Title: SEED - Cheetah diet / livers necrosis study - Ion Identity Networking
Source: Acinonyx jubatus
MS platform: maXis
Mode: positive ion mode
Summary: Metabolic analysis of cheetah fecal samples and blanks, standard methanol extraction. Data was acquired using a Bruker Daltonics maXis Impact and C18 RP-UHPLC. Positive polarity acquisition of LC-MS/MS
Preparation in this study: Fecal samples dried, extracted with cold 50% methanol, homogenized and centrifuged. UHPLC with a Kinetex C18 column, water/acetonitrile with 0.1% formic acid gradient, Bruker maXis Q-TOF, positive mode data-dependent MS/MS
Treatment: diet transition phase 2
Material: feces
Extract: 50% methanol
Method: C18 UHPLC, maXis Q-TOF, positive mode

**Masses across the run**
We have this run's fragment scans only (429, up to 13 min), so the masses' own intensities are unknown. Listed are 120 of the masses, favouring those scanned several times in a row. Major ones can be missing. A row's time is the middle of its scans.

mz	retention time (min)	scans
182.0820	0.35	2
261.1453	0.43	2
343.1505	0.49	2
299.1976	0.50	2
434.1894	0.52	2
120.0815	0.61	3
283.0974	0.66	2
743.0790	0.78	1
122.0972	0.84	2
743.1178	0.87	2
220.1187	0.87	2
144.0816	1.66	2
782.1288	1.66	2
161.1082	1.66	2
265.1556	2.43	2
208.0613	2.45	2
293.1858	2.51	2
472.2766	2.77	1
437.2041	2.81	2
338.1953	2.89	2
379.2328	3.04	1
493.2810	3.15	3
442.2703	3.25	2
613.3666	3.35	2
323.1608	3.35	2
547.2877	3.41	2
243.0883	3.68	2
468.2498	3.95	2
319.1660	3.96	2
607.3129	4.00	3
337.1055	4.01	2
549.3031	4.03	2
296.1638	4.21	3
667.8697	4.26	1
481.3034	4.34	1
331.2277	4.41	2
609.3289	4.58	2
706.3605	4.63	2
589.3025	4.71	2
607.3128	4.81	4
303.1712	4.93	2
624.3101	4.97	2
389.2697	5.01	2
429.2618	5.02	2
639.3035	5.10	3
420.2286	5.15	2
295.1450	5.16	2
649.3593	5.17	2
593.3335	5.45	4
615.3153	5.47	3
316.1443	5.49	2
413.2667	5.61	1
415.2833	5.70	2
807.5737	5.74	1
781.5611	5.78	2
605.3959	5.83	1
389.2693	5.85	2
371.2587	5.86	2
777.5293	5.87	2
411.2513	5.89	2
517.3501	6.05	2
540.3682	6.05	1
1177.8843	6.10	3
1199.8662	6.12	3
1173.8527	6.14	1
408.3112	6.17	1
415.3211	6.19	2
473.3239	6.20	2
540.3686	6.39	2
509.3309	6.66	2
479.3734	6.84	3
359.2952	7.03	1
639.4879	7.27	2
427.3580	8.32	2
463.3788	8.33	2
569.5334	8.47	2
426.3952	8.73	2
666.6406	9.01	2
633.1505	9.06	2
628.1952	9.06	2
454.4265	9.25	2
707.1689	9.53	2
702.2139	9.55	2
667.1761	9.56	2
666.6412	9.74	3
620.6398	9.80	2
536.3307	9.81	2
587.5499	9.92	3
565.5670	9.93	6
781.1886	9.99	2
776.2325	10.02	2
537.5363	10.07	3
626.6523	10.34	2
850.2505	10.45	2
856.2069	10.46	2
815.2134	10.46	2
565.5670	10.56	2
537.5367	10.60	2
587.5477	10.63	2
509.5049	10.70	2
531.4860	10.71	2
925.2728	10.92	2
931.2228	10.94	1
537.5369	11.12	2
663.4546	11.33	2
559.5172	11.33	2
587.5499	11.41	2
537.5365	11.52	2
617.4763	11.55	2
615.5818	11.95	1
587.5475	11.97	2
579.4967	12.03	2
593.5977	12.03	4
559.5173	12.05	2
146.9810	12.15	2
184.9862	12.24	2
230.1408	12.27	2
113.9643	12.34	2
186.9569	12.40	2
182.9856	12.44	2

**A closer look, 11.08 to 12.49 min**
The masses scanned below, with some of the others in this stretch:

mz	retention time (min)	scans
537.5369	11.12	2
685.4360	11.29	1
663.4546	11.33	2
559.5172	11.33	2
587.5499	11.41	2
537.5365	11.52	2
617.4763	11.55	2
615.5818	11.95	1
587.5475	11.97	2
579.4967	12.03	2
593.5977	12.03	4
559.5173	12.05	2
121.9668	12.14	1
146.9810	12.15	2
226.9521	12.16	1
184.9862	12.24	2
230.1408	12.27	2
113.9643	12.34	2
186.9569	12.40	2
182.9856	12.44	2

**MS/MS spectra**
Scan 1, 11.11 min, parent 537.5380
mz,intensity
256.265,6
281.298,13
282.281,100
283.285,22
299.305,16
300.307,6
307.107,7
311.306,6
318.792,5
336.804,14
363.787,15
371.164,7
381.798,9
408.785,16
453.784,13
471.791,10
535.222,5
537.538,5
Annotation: [M+H]+ of C34H68N2O2; a weak lead is N-[2-(hexadecanoylamino)ethyl]hexadecanamide, CCCCCCCCCCCCCCCC(=O)NCCNC(=O)CCCCCCCCCCCCCCC or something close to it. Likely class: Fatty Acyls.
Peak assignments: m/z 256.265 C16H34NO+; m/z 281.298 C18H37N2+; m/z 282.281 C18H36NO+; m/z 311.306 C19H39N2O+; m/z 537.538 C34H69N2O2+ (precursor)

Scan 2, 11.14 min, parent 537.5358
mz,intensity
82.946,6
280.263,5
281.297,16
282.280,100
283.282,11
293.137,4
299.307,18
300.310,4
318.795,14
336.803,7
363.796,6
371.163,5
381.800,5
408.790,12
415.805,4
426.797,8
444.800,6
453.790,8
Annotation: [M+H]+ of C34H68N2O2; a weak lead is N-[2-(hexadecanoylamino)ethyl]hexadecanamide, CCCCCCCCCCCCCCCC(=O)NCCNC(=O)CCCCCCCCCCCCCCC or something close to it. Likely class: Fatty Acyls.
Peak assignments: m/z 280.263 C18H34NO+; m/z 281.297 C18H37N2+; m/z 282.280 C18H36NO+; m/z 299.307 C18H39N2O+

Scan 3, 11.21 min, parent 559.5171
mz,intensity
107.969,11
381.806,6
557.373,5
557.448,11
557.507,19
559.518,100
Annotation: Likely inorganic or metal-containing ion. A better scan would help confirm this.

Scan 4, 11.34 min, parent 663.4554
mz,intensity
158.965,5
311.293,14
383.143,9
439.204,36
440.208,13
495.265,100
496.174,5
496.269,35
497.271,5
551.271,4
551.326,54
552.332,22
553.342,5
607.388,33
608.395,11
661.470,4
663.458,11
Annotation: Ion formula probably C42H64O4P+. This ion alone may not settle the call.

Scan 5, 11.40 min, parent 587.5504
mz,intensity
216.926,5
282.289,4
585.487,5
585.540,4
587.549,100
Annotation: Likely inorganic or metal-containing ion. A better scan would help confirm this.

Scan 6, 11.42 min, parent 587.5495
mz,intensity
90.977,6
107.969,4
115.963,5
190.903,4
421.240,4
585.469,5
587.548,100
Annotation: Likely inorganic or metal-containing ion. A better scan would help confirm this.

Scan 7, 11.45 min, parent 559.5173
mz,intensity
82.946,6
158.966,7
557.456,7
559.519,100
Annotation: Likely inorganic or metal-containing ion. A better scan would help confirm this.

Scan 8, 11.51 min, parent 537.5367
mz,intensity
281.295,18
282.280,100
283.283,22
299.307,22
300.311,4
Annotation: [M+H]+ of C34H68N2O2; a weak lead is N-[2-(hexadecanoylamino)ethyl]hexadecanamide, CCCCCCCCCCCCCCCC(=O)NCCNC(=O)CCCCCCCCCCCCCCC or something close to it. Likely class: Fatty Acyls.
Peak assignments: m/z 281.295 C18H37N2+; m/z 282.280 C18H36NO+; m/z 299.307 C18H39N2O+

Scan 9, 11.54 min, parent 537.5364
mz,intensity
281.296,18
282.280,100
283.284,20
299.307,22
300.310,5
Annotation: [M+H]+ of C34H68N2O2; a weak lead is N-[2-(hexadecanoylamino)ethyl]hexadecanamide, CCCCCCCCCCCCCCCC(=O)NCCNC(=O)CCCCCCCCCCCCCCC or something close to it.
Peak assignments: m/z 281.296 C18H37N2+; m/z 282.280 C18H36NO+; m/z 299.307 C18H39N2O+

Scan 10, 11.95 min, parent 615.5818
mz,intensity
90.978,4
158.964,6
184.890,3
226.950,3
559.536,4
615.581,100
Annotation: Composition C38H76N2NaO2+; not identified further. This ion alone may not settle the call.

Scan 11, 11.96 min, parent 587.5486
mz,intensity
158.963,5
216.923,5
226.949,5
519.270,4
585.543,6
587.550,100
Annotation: Likely inorganic or metal-containing ion. A better scan would help confirm this.

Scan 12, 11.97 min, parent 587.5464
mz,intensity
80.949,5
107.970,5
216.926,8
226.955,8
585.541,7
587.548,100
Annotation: Likely inorganic or metal-containing ion. A better scan would help confirm this.

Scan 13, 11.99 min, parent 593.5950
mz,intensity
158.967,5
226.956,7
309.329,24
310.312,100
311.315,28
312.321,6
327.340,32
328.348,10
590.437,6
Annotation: Likely CCCCCCCCCCCCCCCCCC(=O)NCCNC(=O)CCCCCCCCCCCCCCCCC or a close isomer (C38H76N2O2, [M+H]+). Likely class: Fatty Acyls.
Peak assignments: m/z 309.329 C20H41N2+; m/z 310.312 C20H40NO+; m/z 327.340 C20H43N2O+

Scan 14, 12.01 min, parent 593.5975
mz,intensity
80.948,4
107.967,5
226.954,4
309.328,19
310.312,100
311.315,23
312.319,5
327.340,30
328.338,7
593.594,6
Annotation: Ion formula probably C38H77N2O2+. This spectrum alone may not be enough to confirm it.
Peak assignments: m/z 309.328 C20H41N2+; m/z 310.312 C20H40NO+; m/z 327.340 C20H43N2O+
Candidates for C38H76N2O2 [M+H]+, with the chance of each: CCCCCCCCCCCCCCCCCC(=O)NCCNC(=O)CCCCCCCCCCCCCCCCC 0.41; something else 0.59

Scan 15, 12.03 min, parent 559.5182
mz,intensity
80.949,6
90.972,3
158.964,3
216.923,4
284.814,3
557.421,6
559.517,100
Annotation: Likely inorganic or metal-containing ion.

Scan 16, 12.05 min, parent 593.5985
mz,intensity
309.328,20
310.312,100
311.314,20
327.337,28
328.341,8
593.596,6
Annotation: Likely CCCCCCCCCCCCCCCCCC(=O)NCCNC(=O)CCCCCCCCCCCCCCCCC or a close isomer (C38H76N2O2, [M+H]+). Likely class: Fatty Acyls.
Peak assignments: m/z 309.328 C20H41N2+; m/z 310.312 C20H40NO+; m/z 327.337 C20H43N2O+; m/z 593.596 C38H77N2O2+ (precursor)

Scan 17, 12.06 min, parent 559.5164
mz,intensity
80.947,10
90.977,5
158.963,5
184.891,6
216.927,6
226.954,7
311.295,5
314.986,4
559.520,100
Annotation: Likely inorganic or metal-containing ion. A better scan would help confirm this.

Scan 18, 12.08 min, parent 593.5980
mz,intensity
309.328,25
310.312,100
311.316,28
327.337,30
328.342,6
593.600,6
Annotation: Likely CCCCCCCCCCCCCCCCCC(=O)NCCNC(=O)CCCCCCCCCCCCCCCCC or a close isomer (C38H76N2O2, [M+H]+). Likely class: Fatty Acyls.
Peak assignments: m/z 309.328 C20H41N2+; m/z 310.312 C20H40NO+; m/z 327.337 C20H43N2O+; m/z 593.600 C38H77N2O2+ (precursor)

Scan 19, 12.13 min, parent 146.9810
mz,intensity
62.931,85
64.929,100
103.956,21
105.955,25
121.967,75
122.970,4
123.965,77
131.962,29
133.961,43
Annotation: Likely inorganic or metal-containing ion.

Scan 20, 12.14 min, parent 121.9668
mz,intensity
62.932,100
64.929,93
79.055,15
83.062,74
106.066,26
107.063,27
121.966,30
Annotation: Likely inorganic or metal-containing ion. A better scan would help confirm this.

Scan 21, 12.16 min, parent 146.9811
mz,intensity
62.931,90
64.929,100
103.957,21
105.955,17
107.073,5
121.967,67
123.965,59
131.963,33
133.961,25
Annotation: Likely inorganic or metal-containing ion.

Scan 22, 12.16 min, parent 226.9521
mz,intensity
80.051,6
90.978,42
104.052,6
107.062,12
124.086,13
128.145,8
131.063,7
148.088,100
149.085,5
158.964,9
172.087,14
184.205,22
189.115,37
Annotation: Likely salt cluster ion. A better scan would help confirm this.

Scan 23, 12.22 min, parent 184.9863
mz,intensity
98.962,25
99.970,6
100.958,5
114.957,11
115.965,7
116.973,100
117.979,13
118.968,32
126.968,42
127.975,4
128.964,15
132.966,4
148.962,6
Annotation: Likely inorganic or metal-containing ion.

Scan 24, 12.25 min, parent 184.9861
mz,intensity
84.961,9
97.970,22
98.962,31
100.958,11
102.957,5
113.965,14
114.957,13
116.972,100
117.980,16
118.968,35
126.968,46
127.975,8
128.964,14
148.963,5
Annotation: Likely inorganic or metal-containing ion.

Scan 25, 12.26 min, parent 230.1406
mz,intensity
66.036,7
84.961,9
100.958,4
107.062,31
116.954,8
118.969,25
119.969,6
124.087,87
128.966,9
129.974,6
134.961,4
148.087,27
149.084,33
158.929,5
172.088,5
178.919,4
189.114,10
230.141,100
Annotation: Ion formula probably C12H16N5+. A better scan would help confirm this.
Peak assignments: m/z 107.062 C6H7N2+; m/z 124.087 C6H10N3+; m/z 148.087 C8H10N3+ loss of C4H6N2; m/z 149.084 C7H9N4+ loss of C5H7N; m/z 172.088 C10H10N3+ loss of C2H6N2; m/z 189.114 C10H13N4+ loss of C2H3N; m/z 230.141 C12H16N5+ (precursor)

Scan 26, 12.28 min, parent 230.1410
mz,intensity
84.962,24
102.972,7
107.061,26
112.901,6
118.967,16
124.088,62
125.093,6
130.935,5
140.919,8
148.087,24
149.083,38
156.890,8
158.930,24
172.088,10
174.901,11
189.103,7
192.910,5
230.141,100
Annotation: Ion formula probably C12H16N5+. A better scan would help confirm this.
Peak assignments: m/z 107.061 C6H7N2+; m/z 124.088 C6H10N3+; m/z 148.087 C8H10N3+ loss of C4H6N2; m/z 149.083 C7H9N4+ loss of C5H7N; m/z 172.088 C10H10N3+ loss of C2H6N2; m/z 189.103 C9H11N5+•; m/z 230.141 C12H16N5+ (precursor)

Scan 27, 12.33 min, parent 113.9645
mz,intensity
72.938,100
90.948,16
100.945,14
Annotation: Likely inorganic or metal-containing ion.

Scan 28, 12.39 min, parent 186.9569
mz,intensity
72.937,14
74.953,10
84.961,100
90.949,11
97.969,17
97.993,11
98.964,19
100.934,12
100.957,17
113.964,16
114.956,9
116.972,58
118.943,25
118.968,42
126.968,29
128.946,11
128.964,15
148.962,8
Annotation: Likely inorganic or metal-containing ion.

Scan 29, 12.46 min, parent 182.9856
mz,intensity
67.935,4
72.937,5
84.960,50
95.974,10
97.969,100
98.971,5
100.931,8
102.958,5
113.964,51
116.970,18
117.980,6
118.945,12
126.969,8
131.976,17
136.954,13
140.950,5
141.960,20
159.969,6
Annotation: Likely inorganic or metal-containing ion.

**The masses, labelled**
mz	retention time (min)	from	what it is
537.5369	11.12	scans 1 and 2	tentatively N-[2-(hexadecanoylamino)ethyl]hexadecanamide or an isomer, C34H68N2O2 [M+H]+, usually a lab contaminant
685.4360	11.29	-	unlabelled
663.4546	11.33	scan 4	tentatively C42H64O4P+
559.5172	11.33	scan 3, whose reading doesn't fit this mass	unlabelled
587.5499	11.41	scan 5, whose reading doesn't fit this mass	unlabelled
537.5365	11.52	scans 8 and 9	tentatively N-[2-(hexadecanoylamino)ethyl]hexadecanamide or an isomer, C34H68N2O2 [M+H]+, usually a lab contaminant
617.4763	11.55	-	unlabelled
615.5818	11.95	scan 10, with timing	probably [M+Na]+ of the molecule that gives 593.5977 (C38H76N2O2), usually a lab contaminant
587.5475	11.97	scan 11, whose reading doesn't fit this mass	unlabelled
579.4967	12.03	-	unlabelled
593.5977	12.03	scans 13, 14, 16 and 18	likely CCCCCCCCCCCCCCCCCC(=O)NCCNC(=O)CCCCCCCCCCCCCCCCC or an isomer, C38H76N2O2 [M+H]+, usually a lab contaminant
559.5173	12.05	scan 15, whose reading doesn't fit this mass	unlabelled
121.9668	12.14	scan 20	probably an inorganic or metal-containing ion
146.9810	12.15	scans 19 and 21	probably an inorganic or metal-containing ion
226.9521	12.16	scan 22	probably a salt cluster ion
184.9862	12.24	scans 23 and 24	probably an inorganic or metal-containing ion
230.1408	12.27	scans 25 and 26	tentatively C12H16N5+
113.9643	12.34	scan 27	probably an inorganic or metal-containing ion
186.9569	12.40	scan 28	probably an inorganic or metal-containing ion
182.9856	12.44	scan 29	probably an inorganic or metal-containing ion

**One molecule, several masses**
- At 12.03 min, 2 masses probably come from one molecule, likely CCCCCCCCCCCCCCCCCC(=O)NCCNC(=O)CCCCCCCCCCCCCCCCC or an isomer (C38H76N2O2), usually a lab contaminant: 593.5977 [M+H]+ and 615.5818 [M+Na]+.